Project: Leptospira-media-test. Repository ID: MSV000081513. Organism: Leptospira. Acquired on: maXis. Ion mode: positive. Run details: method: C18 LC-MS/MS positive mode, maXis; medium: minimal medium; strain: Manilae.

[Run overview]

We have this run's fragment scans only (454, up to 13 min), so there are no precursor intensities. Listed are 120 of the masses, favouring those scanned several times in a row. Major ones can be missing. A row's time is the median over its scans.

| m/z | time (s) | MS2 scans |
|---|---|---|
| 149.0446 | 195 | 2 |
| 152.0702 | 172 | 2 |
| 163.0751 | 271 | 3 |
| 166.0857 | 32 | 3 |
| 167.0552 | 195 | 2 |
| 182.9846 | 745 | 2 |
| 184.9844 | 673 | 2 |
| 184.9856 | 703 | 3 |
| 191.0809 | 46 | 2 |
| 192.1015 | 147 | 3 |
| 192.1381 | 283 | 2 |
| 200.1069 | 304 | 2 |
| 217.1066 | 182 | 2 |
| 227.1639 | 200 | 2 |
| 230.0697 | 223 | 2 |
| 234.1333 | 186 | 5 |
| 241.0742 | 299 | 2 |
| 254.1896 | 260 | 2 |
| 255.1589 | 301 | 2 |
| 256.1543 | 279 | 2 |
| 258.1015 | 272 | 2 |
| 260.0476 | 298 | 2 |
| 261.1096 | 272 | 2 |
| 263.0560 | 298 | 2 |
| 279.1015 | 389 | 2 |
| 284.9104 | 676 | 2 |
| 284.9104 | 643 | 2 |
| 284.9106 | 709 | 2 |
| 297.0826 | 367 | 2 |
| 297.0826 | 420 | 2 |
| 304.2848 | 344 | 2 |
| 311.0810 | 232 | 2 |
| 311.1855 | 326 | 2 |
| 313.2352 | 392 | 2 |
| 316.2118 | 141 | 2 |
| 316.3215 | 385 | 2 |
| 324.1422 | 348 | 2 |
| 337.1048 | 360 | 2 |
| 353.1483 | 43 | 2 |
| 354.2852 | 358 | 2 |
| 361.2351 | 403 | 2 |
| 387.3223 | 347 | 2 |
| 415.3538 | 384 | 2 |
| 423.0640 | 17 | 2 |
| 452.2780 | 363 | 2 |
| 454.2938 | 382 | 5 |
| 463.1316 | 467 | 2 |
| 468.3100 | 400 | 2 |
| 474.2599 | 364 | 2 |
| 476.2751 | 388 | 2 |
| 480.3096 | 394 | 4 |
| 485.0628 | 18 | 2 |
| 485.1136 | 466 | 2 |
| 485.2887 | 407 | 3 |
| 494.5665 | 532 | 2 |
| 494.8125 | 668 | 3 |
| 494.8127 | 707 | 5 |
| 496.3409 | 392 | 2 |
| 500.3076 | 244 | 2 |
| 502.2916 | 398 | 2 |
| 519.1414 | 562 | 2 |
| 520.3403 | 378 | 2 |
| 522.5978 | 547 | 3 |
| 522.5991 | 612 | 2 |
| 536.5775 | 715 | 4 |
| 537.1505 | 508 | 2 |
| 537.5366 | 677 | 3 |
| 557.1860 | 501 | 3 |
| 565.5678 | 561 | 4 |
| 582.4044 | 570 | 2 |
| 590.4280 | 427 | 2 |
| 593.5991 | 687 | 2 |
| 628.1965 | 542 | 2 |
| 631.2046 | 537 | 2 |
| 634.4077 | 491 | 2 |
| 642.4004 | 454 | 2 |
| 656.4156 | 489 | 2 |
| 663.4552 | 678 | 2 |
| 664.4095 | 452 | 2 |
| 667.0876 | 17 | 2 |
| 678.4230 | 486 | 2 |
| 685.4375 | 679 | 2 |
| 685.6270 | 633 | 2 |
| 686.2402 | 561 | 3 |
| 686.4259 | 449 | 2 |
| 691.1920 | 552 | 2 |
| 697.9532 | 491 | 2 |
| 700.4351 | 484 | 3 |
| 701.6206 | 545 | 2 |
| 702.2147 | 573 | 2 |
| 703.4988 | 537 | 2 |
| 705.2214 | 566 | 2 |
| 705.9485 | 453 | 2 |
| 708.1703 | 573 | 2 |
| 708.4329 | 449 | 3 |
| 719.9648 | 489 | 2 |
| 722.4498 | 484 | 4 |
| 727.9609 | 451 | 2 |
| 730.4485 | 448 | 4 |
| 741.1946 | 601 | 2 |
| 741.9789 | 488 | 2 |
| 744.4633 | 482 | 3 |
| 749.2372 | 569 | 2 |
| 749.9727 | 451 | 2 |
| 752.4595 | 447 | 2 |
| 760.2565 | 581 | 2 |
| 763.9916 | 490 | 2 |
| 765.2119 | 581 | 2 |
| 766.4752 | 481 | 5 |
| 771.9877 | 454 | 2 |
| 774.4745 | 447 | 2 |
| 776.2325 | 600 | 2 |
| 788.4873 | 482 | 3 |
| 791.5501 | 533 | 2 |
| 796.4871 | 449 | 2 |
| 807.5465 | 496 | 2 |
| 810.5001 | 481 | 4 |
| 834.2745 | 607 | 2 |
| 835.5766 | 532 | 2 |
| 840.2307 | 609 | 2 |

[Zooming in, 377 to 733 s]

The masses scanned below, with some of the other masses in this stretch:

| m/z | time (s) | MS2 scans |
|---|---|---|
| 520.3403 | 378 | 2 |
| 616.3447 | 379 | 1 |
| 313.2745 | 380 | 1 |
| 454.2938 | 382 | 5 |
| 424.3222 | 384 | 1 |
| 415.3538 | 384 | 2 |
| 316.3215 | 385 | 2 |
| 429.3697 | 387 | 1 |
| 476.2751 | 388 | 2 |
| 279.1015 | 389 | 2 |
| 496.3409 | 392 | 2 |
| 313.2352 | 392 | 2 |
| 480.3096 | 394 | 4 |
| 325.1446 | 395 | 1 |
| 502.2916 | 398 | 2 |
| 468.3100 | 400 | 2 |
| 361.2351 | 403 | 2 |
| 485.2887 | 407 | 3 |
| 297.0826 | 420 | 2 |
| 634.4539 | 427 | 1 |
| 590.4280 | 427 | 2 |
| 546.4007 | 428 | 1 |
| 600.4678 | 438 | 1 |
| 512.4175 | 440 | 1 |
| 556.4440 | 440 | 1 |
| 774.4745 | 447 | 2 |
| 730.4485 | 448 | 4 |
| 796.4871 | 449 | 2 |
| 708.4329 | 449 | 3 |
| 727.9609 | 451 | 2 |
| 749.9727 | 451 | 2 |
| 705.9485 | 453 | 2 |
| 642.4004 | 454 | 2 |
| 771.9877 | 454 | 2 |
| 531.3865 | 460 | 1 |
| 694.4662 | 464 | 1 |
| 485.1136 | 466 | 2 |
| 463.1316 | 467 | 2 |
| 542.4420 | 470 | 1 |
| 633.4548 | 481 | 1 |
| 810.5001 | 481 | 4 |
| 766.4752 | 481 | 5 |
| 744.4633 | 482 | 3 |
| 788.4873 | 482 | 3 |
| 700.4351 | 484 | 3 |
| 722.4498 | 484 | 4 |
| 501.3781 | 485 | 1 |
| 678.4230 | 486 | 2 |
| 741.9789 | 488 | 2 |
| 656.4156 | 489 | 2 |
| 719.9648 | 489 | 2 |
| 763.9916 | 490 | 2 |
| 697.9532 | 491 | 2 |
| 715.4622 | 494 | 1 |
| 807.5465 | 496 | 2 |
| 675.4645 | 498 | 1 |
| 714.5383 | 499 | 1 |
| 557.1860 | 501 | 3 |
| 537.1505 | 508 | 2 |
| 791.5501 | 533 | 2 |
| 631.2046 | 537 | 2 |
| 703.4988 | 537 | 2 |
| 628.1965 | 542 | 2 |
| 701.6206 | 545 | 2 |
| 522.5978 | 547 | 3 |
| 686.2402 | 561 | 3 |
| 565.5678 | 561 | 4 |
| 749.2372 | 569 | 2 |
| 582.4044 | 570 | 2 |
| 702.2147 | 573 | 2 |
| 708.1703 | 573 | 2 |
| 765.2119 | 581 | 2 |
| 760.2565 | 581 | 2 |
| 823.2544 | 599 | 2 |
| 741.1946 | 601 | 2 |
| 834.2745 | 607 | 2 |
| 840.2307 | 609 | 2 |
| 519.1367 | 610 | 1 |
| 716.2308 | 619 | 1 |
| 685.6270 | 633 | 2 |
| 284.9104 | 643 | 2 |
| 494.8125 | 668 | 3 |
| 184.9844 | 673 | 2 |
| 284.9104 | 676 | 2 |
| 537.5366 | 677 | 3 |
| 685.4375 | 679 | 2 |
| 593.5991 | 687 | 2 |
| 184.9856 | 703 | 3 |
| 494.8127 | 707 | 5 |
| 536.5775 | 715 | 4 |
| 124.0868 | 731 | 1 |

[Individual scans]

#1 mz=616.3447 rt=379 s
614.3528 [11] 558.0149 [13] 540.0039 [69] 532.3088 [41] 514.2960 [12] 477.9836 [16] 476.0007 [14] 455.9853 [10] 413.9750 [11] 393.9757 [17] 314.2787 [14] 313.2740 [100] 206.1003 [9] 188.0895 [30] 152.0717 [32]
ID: Best ion formula, uncertain: C27H55NO12P+. This spectrum alone may not be enough to confirm it.

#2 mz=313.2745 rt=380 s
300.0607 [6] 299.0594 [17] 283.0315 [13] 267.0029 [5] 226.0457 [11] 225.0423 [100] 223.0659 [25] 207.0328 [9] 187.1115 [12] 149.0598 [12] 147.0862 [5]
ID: Reads as siloxane background ion.

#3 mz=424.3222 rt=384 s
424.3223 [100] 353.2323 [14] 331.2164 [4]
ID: Best ion formula, uncertain: C28H42NO2+. A better scan would help confirm this.
Chance of each structure for C28H41NO2 [M+H]+:
- N-(4-decoxyphenyl)-1-(4-pentoxyphenyl)methanimine, CCCCCCCCCCOc1ccc(N=Cc2ccc(OCCCCC)cc2)cc1 (0.15)
- CCCCCCCCCCOc1ccc(C=Nc2ccc(OCC(C)CC)cc2)cc1 (0.05)
- none of these (0.80)

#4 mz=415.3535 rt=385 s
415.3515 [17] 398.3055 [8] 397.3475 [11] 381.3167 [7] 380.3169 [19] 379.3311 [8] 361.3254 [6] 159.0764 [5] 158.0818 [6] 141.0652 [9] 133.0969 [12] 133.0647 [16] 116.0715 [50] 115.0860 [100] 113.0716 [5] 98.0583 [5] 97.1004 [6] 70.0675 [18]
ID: Ion C23H47N2O4+, likely [M+H]+ of C23H46N2O4; structure open. Likely class: Carboxylic acids and derivatives.
Chance of each structure for C23H46N2O4 [M+H]+:
- 3-hydroxyoctadecanoyl ornithine, CCCCCCCCCCCCCCCC(O)CC(=O)NC(CCCN)C(=O)O (0.20)
- none of these (0.80)
Assigned peaks:
- 97.1004 C7H13+
- 113.0716 C5H9N2O+
- 115.0860 C5H11N2O+
- 116.0715 C5H10NO2+
- 133.0647 C9H9O+
- 133.0969 C5H13N2O2+
- 141.0652 C6H9N2O2+
- 158.0818 C7H12NO3+
- 159.0764 C6H11N2O3+
- 379.3311 C23H43N2O2+ loss of 2 H2O
- 380.3169 C23H42NO3+ loss of H2O + NH3
- 415.3515 C23H47N2O4+ (precursor)

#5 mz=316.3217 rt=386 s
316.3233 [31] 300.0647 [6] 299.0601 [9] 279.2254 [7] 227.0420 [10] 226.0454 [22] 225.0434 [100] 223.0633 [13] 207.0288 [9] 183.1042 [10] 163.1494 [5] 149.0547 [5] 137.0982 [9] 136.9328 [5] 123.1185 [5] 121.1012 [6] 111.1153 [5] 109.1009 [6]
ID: Reads as siloxane background ion.

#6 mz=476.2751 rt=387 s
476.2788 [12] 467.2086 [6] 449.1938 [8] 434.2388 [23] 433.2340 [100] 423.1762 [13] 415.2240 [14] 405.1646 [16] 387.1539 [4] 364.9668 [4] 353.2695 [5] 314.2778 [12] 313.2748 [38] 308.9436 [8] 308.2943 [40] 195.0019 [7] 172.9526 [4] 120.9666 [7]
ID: A weak lead: LPE 16:0, C21H44NO7P, [M+Na]+.
Assigned peaks:
- 195.0019 C3H9NaO6P+
- 313.2748 C19H37O3+ loss of C2H7NNaO4P
- 415.2240 C19H37NaO6P+ loss of C2H7NO
- 433.2340 C19H39NaO7P+ loss of C2H5N
- 476.2788 C21H44NNaO7P+ (precursor)

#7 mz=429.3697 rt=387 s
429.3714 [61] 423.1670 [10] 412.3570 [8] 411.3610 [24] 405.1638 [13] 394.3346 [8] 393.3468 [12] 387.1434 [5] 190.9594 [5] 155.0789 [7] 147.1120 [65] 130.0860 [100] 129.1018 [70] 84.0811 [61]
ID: Level 3: related to the [M+H]+ ion of 3-hydroxytetradecanoyl lysine, CCCCCCCCCCCC(O)CC(=O)NC(CCCCN)C(=O)O, with +C4H8 (+56.0626 Da). So [M+H]+ of C24H48N2O4. Most simply C4H8 more (longer chain), position undetermined. Treat the relationship as a lead only.
Assigned peaks:
- 84.0811 C5H10N+
- 129.1018 C6H13N2O+
- 130.0860 C6H12NO2+
- 147.1120 C6H15N2O2+
- 393.3468 C24H45N2O2+ loss of 2 H2O
- 394.3346 C24H44NO3+ loss of H2O + NH3
- 411.3610 C24H47N2O3+ loss of H2O
- 429.3714 C24H49N2O4+ (precursor)

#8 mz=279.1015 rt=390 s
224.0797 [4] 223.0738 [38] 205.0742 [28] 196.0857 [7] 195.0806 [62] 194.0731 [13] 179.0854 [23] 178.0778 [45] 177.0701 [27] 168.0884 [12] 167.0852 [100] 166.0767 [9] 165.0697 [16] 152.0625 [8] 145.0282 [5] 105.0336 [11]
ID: The ion is C18H15O3+.
Chance of each structure for C18H14O3 [M+H]+:
- 2-ethoxy-3-phenylnaphthalene-1,4-dione, CCOC1=C(c2ccccc2)C(=O)c2ccccc2C1=O (0.29)
- none of these (0.71)
Assigned peaks:
- 105.0336 C7H5O+ loss of C11H10O2
- 145.0282 C9H5O2+ loss of C9H10O
- 165.0697 C13H9+ loss of C5H6O3
- 167.0852 C13H11+ loss of C5H4O3
- 177.0701 C14H9+ loss of C4H6O3
- 179.0854 C14H11+ loss of C4H4O3
- 195.0806 C14H11O+ loss of C4H4O2
- 223.0738 C15H11O2+ loss of C3H4O

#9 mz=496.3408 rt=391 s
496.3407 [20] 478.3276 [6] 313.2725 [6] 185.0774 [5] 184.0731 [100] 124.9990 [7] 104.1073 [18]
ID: Fragments are those of a lysophosphatidylcholine. Mass fits LPC 16:0, C24H50NO7P, as [M+H]+.
Assigned peaks:
- 104.1073 C5H14NO+
- 124.9990 C2H6O4P+
- 184.0731 C5H15NO4P+
- 313.2725 C19H37O3+ loss of C5H14NO4P
- 478.3276 C24H49NO6P+ loss of H2O
- 496.3407 C24H51NO7P+ (precursor)

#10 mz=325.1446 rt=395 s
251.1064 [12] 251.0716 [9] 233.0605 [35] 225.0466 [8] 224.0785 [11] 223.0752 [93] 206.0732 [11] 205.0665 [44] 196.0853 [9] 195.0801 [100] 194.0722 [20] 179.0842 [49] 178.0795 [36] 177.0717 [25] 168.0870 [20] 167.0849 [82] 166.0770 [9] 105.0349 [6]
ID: Ion C20H21O4+, likely [M+H]+ of C20H20O4; structure open.
Chance of each structure for C20H20O4 [M+H]+:
- diethyl (E)-2,3-diphenylbut-2-enedioate, CCOC(=O)C(=C(C(=O)OCC)c1ccccc1)c1ccccc1 (0.34)
- none of these (0.66)
Assigned peaks:
- 167.0849 C13H11+ loss of C7H10O4
- 179.0842 C14H11+ loss of C6H10O4
- 195.0801 C14H11O+ loss of C6H10O3
- 223.0752 C15H11O2+ loss of C5H10O2
- 251.0716 C16H11O3+ loss of C4H10O
- 251.1064 C17H15O2+ loss of C3H6O2

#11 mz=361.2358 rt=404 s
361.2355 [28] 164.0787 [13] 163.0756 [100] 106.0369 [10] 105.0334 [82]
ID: Best ion formula, uncertain: C20H34NaO4+.
Assigned peaks:
- 105.0334 C7H5O+
- 163.0756 C10H11O2+
- 361.2355 C20H34NaO4+ (precursor)

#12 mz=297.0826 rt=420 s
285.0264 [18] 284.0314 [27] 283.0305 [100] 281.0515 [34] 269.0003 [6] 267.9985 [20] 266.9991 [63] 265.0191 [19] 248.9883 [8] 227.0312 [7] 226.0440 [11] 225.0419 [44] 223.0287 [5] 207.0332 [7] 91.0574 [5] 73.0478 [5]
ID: Reads as siloxane background ion. A better scan would help confirm this.

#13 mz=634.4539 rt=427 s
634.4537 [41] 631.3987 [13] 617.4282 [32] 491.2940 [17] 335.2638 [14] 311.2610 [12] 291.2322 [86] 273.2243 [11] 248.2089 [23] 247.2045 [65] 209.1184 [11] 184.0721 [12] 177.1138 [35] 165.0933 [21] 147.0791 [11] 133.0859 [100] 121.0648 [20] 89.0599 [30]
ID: The ion is C33H64NO10+. Likely class: Phenol ethers.
Assigned peaks:
- 89.0599 C4H9O2+
- 121.0648 C8H9O+
- 133.0859 C6H13O3+
- 147.0791 C10H11O+
- 209.1184 C12H17O3+
- 247.2045 C17H27O+
- 291.2322 C19H31O2+
- 617.4282 C33H61O10+ loss of NH3
- 634.4537 C33H64NO10+ (precursor)

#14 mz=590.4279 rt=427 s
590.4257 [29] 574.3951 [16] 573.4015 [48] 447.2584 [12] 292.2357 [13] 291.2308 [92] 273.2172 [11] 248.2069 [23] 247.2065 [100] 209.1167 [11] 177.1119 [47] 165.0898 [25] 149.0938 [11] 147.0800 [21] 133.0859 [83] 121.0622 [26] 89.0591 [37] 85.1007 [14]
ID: Tentatively CCCCCCCCCc1ccc(OCCOCCOCCOCCOCCOCCOCCOCCO)cc1 or a related isomer (C31H56O9, [M+NH4]+). Likely class: Benzene and substituted derivatives.
Chance of each structure for C31H56O9 [M+NH4]+:
- CCCCCCC(C)(C)c1ccc(OCCOCCOCCOCCOCCOCCOCCOCCO)cc1 (0.19)
- CCCCCCCCCc1ccc(OCCOCCOCCOCCOCCOCCOCCOCCO)cc1 (0.19)
- none of these (0.62)
Assigned peaks:
- 85.1007 C6H13+
- 147.0800 C10H11O+
- 165.0898 C10H13O2+
- 209.1167 C12H17O3+
- 247.2065 C17H27O+
- 291.2308 C19H31O2+
- 447.2584 C22H39O9+ loss of C9H21N
- 573.4015 C31H57O9+ loss of NH3
- 574.3951 C30H56NO9+ loss of CH4
- 590.4257 C31H60NO9+ (precursor)

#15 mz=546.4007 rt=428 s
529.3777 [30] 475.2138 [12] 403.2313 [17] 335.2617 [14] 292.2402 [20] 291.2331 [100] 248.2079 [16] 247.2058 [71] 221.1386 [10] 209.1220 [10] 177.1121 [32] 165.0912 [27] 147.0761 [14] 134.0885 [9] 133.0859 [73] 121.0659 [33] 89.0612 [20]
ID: Tentatively CCCCCCCCCc1ccc(OCCOCCOCCOCCOCCOCCOCCO)cc1 or a related isomer (C29H52O8, [M+NH4]+).
Chance of each structure for C29H52O8 [M+NH4]+:
- CCCCCCCCCc1ccc(OCCOCCOCCOCCOCCOCCOCCO)cc1 (0.21)
- CCCCCCC(C)(C)c1ccc(OCCOCCOCCOCCOCCOCCOCCO)cc1 (0.17)
- none of these (0.62)
Assigned peaks:
- 121.0659 C8H9O+
- 165.0912 C10H13O2+
- 247.2058 C17H27O+
- 291.2331 C19H31O2+
- 403.2313 C20H35O8+ loss of C9H21N
- 529.3777 C29H53O8+ loss of NH3

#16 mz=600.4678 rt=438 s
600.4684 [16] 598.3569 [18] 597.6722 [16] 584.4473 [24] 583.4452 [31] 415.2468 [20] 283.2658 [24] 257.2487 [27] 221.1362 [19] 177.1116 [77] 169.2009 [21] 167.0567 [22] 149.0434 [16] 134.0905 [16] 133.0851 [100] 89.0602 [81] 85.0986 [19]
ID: The ion is C30H66NO10+.
Assigned peaks:
- 89.0602 C4H9O2+
- 133.0851 C6H13O3+
- 149.0434 C5H9O5+
- 177.1116 C8H17O4+
- 221.1362 C10H21O5+
- 257.2487 C16H33O2+
- 583.4452 C30H63O10+ loss of NH3
- 600.4684 C30H66NO10+ (precursor)

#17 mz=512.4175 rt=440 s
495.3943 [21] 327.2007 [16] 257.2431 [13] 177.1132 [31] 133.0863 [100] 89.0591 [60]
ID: Tentatively Dodecylheptaglycol, CCCCCCCCCCCCOCCOCCOCCOCCOCCOCCOCCO or a related isomer (C26H54O8, [M+NH4]+). Likely class: Organooxygen compounds. A better scan would help confirm this.
Assigned peaks:
- 89.0591 C4H9O2+
- 133.0863 C6H13O3+
- 177.1132 C8H17O4+
- 327.2007 C14H31O8+ loss of C12H27N

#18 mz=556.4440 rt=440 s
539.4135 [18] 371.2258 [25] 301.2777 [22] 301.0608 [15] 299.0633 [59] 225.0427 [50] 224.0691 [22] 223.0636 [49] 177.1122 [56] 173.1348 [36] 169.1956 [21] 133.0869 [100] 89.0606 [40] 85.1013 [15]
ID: The ion is C28H62NO9+. Likely class: Organooxygen compounds.
Assigned peaks:
- 85.1013 C6H13+
- 89.0606 C4H9O2+
- 133.0869 C6H13O3+
- 169.1956 C12H25+
- 177.1122 C8H17O4+
- 371.2258 C16H35O9+ loss of C12H27N
- 539.4135 C28H59O9+ loss of NH3

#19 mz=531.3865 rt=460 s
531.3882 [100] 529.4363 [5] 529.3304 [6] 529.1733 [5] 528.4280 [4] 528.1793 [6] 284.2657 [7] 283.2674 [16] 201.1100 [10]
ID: The ion is C27H56NaO8+. Another ion of the same compound would help confirm this.

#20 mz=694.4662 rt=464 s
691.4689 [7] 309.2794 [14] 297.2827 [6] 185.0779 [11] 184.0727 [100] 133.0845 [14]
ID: A weak lead: PS 29:0, C35H68NO10P, [M+H]+.
Assigned peaks:
- 184.0727 C5H15NO4P+
- 309.2794 C20H37O2+

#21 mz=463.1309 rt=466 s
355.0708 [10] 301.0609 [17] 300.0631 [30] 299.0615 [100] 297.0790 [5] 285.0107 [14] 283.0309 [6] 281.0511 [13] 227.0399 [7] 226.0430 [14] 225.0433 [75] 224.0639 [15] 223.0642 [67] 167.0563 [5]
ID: No confident formula. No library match.

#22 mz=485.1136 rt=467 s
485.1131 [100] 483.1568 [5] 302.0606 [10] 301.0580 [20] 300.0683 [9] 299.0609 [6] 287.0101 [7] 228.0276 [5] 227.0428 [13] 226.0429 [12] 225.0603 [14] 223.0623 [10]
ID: The ion is C23H21F3N2NaO3S+. Another ion of the same compound would help confirm this.
Assigned peaks:
- 225.0603 C9H9F3N2Na+
- 485.1131 C23H21F3N2NaO3S+ (precursor)

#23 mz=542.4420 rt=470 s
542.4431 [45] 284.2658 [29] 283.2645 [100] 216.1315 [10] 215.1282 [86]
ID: Best ion formula, uncertain: C31H60NO6+.
Chance of each structure for C31H60NO6 [M]+:
- CCCCCCCCCCCCCCCC(=O)OCC[N+](C)(C)CCOC(=O)CCCCCCCC(=O)O (in silico) (0.15)
- none of these (0.85)
Assigned peaks:
- 215.1282 C11H19O4+
- 283.2645 C18H35O2+
- 542.4431 C31H60NO6+ (precursor)

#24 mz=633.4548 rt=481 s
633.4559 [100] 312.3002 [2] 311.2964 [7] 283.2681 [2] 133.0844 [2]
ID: Best ion formula, uncertain: C34H65O10+. A better scan would help confirm this.
Chance of each structure for C34H64O10 [M+H]+:
- CCCCCCCCCCCCCCCCCC(=O)OCCOCCOCCOCCOCCOC(=O)CCCCC(=O)O (0.21)
- none of these (0.79)
Assigned peaks:
- 311.2964 C20H39O2+
- 633.4559 C34H65O10+ (precursor)

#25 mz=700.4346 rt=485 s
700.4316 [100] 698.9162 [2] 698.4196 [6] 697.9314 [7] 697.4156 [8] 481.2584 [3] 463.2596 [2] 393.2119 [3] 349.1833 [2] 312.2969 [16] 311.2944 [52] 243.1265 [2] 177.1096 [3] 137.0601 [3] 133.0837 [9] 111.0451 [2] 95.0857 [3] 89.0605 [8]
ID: Low-mass fragments fit 95.0857 C7H11+, 89.0605 C4H9O2+. No confident formula. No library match.

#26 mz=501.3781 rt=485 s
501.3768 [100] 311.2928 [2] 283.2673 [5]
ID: Best ion formula, uncertain: C28H53O7+. A better scan would help confirm this.

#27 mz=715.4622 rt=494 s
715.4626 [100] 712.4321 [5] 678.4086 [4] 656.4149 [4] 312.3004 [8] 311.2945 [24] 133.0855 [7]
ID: Tentative formulas, best first: C38H67O12+, score 0.13. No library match.

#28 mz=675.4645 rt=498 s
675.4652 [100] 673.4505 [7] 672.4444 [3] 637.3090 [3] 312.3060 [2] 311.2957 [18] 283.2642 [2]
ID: Tentatively CCCCCCCCCCCCCCCC(=O)OCCOCCOCCOCCOCCOCCOCCOCCOCCO or a related isomer (C34H68O11, [M+Na]+). Another ion of the same compound would help confirm this.
Assigned peaks:
- 283.2642 C18H35O2+
- 311.2957 C20H39O2+
- 675.4652 C34H68NaO11+ (precursor)

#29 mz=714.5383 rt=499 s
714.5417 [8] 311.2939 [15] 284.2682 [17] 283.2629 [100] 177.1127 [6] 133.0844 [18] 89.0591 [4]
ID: Likely CCCCCCCCCCCCCCCC(=O)OCCOCCOCCOCCOCCOCCOCCOCCOCCOCCO or a close isomer (C36H72O12, [M+NH4]+). Likely class: Fatty Acyls.
Assigned peaks:
- 89.0591 C4H9O2+
- 133.0844 C6H13O3+
- 177.1127 C8H17O4+
- 283.2629 C18H35O2+
- 311.2939 C20H39O2+
- 714.5417 C36H76NO12+ (precursor)

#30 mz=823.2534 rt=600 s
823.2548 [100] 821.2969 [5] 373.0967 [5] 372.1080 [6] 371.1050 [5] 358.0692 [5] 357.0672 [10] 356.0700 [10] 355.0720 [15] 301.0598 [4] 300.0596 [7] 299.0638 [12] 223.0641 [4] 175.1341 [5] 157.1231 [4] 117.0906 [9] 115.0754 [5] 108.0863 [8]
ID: Low-mass fragments fit 157.1231 C9H17O2+. No confident formula. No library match.

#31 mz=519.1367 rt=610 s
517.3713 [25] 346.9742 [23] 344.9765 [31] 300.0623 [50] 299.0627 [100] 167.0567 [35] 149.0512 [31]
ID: Reads as siloxane background ion.

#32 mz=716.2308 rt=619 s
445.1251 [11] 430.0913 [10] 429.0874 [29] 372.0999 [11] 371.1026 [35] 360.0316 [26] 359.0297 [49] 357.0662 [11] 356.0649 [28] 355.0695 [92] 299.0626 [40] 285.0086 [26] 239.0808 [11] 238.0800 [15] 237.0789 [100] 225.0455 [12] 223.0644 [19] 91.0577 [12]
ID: Reads as siloxane background ion.

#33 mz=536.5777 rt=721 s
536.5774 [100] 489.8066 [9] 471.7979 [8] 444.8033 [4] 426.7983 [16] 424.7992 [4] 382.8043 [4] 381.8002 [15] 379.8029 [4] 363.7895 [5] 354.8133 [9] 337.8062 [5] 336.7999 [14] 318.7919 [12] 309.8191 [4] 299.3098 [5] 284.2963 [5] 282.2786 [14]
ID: Reads as inorganic or metal-containing ion.

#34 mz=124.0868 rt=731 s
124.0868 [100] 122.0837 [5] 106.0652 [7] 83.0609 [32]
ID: The ion is C6H10N3+.
Assigned peaks:
- 83.0609 C4H7N2+ loss of C2H3N

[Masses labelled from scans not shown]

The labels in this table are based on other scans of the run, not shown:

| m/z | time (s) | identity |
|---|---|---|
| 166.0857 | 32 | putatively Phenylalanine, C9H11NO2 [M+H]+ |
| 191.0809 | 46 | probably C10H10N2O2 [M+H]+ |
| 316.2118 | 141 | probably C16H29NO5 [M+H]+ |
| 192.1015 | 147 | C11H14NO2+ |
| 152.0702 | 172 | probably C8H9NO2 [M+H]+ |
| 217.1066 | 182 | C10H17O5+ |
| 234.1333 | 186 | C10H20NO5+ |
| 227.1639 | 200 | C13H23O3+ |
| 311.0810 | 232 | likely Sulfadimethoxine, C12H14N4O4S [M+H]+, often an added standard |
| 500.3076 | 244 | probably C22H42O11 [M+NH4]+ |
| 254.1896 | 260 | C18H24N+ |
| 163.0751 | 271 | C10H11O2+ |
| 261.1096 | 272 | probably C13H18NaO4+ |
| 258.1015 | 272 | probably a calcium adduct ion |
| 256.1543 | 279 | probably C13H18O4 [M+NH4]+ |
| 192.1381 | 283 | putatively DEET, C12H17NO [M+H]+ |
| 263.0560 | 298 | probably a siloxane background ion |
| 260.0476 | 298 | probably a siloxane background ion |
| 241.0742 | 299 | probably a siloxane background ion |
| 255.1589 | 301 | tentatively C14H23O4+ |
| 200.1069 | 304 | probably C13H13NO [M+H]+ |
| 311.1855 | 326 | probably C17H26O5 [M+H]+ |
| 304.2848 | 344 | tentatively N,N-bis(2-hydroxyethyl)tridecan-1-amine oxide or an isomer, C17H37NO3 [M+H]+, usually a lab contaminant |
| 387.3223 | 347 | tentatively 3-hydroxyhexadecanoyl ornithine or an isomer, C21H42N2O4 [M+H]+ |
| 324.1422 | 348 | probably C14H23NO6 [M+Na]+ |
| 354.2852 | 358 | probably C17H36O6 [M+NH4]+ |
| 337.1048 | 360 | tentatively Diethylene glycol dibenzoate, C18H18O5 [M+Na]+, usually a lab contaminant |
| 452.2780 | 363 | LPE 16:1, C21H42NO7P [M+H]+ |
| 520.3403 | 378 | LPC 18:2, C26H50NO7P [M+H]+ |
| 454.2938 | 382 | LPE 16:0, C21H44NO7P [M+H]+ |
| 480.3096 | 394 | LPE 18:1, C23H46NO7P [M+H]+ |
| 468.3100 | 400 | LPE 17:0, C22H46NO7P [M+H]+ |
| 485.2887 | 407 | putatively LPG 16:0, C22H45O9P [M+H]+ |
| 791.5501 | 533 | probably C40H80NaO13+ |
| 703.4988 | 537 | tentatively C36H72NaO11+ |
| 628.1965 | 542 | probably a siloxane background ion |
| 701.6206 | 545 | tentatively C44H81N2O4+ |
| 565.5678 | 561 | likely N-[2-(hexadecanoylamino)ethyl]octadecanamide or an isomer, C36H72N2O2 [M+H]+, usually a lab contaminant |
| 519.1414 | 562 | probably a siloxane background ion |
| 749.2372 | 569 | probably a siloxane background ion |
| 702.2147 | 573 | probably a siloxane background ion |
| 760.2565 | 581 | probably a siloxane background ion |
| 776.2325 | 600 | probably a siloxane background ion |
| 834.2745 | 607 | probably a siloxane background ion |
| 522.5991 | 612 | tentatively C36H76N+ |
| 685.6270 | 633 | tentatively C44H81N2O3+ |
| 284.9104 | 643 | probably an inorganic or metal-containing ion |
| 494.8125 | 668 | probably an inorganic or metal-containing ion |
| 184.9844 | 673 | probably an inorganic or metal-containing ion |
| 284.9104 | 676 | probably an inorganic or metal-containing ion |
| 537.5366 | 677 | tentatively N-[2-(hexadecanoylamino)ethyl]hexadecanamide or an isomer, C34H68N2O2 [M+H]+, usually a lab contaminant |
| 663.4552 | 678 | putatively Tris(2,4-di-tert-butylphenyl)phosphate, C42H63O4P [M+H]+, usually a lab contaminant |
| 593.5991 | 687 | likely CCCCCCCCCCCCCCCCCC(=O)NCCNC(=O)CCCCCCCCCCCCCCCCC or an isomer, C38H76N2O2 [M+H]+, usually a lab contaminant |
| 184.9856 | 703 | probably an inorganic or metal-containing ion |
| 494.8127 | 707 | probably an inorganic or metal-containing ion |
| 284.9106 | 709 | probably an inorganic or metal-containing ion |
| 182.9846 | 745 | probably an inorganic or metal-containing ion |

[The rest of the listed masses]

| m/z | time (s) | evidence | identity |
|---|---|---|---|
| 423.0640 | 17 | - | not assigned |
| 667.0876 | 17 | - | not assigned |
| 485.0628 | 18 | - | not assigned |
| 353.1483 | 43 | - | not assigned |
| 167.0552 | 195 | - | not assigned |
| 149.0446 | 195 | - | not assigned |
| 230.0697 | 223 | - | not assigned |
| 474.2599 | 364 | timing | probably [M+Na]+ of the molecule that gives 452.2780 (LPE 16:1) |
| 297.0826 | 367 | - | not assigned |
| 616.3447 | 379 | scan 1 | tentatively C27H55NO12P+ |
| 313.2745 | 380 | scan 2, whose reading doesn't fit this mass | not assigned |
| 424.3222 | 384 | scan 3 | tentatively C28H42NO2+ |
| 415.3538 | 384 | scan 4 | probably C23H46N2O4 [M+H]+ |
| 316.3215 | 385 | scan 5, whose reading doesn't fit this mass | not assigned |
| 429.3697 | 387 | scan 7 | probably C24H48N2O4 [M+H]+ |
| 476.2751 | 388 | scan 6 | tentatively LPE 16:0, C21H44NO7P [M+Na]+ |
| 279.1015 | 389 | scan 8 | C18H15O3+ |
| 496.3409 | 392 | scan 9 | LPC 16:0, C24H50NO7P [M+H]+ |
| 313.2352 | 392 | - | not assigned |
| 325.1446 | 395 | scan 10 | probably C20H20O4 [M+H]+ |
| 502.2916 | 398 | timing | probably [M+Na]+ of the molecule that gives 480.3096 (LPE 18:1) |
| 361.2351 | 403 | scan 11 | tentatively C20H34NaO4+ |
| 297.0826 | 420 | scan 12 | probably a siloxane background ion |
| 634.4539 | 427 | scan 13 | C33H64NO10+ |
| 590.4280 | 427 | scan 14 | tentatively CCCCCCCCCc1ccc(OCCOCCOCCOCCOCCOCCOCCOCCO)cc1 or an isomer, C31H56O9 [M+NH4]+, usually a lab contaminant |
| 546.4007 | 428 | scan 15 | tentatively CCCCCCCCCc1ccc(OCCOCCOCCOCCOCCOCCOCCO)cc1 or an isomer, C29H52O8 [M+NH4]+, usually a lab contaminant |
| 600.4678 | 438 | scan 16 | C30H66NO10+ |
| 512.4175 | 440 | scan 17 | tentatively Dodecylheptaglycol or an isomer, C26H54O8 [M+NH4]+, usually a lab contaminant |
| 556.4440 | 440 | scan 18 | C28H62NO9+ |
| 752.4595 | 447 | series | probably a PEG-type polymer or detergent, in a series 44.026 Da apart in neutral mass |
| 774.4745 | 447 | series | probably a PEG-type polymer or detergent, in a series 44.026 Da apart in neutral mass |
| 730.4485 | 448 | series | probably a PEG-type polymer or detergent, in a series 44.026 Da apart in neutral mass |
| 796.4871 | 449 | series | probably a PEG-type polymer or detergent, in a series 44.026 Da apart in neutral mass |
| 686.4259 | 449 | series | probably a PEG-type polymer or detergent, in a series 44.026 Da apart in neutral mass |
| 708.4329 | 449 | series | probably a PEG-type polymer or detergent, in a series 44.026 Da apart in neutral mass |
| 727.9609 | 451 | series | probably a PEG-type polymer or detergent, in a series 44.026 Da apart in neutral mass |
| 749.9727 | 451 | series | probably a PEG-type polymer or detergent, in a series 44.026 Da apart in neutral mass |
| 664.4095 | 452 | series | probably a PEG-type polymer or detergent, in a series 44.026 Da apart in neutral mass |
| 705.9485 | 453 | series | probably a PEG-type polymer or detergent, in a series 44.026 Da apart in neutral mass |
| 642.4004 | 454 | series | probably a PEG-type polymer or detergent, in a series 44.026 Da apart in neutral mass |
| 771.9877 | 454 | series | probably a PEG-type polymer or detergent, in a series 44.026 Da apart in neutral mass |
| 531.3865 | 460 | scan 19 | probably C27H56NaO8+ |
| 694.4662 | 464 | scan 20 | tentatively PS 29:0, C35H68NO10P [M+H]+ |
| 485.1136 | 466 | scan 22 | probably C23H21F3N2NaO3S+ |
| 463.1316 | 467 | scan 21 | not assigned |
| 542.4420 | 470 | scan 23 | tentatively C31H60NO6+ |
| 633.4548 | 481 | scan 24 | tentatively C34H65O10+ |
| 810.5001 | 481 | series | probably a PEG-type polymer or detergent, in a series 44.026 Da apart in neutral mass |
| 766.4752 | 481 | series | probably a PEG-type polymer or detergent, in a series 44.026 Da apart in neutral mass |
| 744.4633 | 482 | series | probably a PEG-type polymer or detergent, in a series 44.026 Da apart in neutral mass |
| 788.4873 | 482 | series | probably a PEG-type polymer or detergent, in a series 44.026 Da apart in neutral mass |
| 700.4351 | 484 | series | probably a PEG-type polymer or detergent, in a series 44.026 Da apart in neutral mass |
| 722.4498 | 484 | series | probably a PEG-type polymer or detergent, in a series 44.026 Da apart in neutral mass |
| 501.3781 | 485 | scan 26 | tentatively C28H53O7+ |
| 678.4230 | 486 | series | probably a PEG-type polymer or detergent, in a series 44.026 Da apart in neutral mass |
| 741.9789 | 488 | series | probably a PEG-type polymer or detergent, in a series 44.026 Da apart in neutral mass |
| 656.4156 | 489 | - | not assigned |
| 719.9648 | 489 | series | probably a PEG-type polymer or detergent, in a series 44.026 Da apart in neutral mass |
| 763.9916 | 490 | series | probably a PEG-type polymer or detergent, in a series 44.026 Da apart in neutral mass |
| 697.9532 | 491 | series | probably a PEG-type polymer or detergent, in a series 44.026 Da apart in neutral mass |
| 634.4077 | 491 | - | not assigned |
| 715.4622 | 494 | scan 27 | not assigned |
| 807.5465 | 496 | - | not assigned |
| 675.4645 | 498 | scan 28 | tentatively CCCCCCCCCCCCCCCC(=O)OCCOCCOCCOCCOCCOCCOCCOCCOCCO or an isomer, C34H68O11 [M+Na]+, usually a lab contaminant |
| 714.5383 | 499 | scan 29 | likely CCCCCCCCCCCCCCCC(=O)OCCOCCOCCOCCOCCOCCOCCOCCOCCOCCO or an isomer, C36H72O12 [M+NH4]+, usually a lab contaminant |
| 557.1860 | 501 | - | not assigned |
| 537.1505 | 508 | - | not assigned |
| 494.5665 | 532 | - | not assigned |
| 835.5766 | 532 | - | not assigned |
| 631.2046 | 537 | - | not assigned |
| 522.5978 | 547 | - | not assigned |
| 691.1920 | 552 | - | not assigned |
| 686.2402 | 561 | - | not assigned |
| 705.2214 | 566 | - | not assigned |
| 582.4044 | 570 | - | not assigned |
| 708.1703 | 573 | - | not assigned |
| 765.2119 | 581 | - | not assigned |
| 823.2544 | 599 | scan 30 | not assigned |
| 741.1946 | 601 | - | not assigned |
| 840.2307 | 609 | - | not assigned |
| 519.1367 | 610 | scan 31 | probably a siloxane background ion |
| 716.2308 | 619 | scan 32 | probably a siloxane background ion |
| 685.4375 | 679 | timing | probably [M+Na]+ of the molecule that gives 663.4552 (putatively Tris(2,4-di-tert-butylphenyl)phosphate), usually a lab contaminant |
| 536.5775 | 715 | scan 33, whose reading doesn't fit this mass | not assigned |
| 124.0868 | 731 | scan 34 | C6H10N3+ |

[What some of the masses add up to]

- At 363 s, 2 masses probably come from one molecule, LPE 16:1 (C21H42NO7P): 452.2780 [M+H]+ and 474.2599 [M+Na]+.
- At 394 s, 2 masses probably come from one molecule, LPE 18:1 (C23H46NO7P): 480.3096 [M+H]+ and 502.2916 [M+Na]+.
- At 678 s, 2 masses probably come from one molecule, putatively Tris(2,4-di-tert-butylphenyl)phosphate (C42H63O4P), usually a lab contaminant: 663.4552 [M+H]+ and 685.4375 [M+Na]+.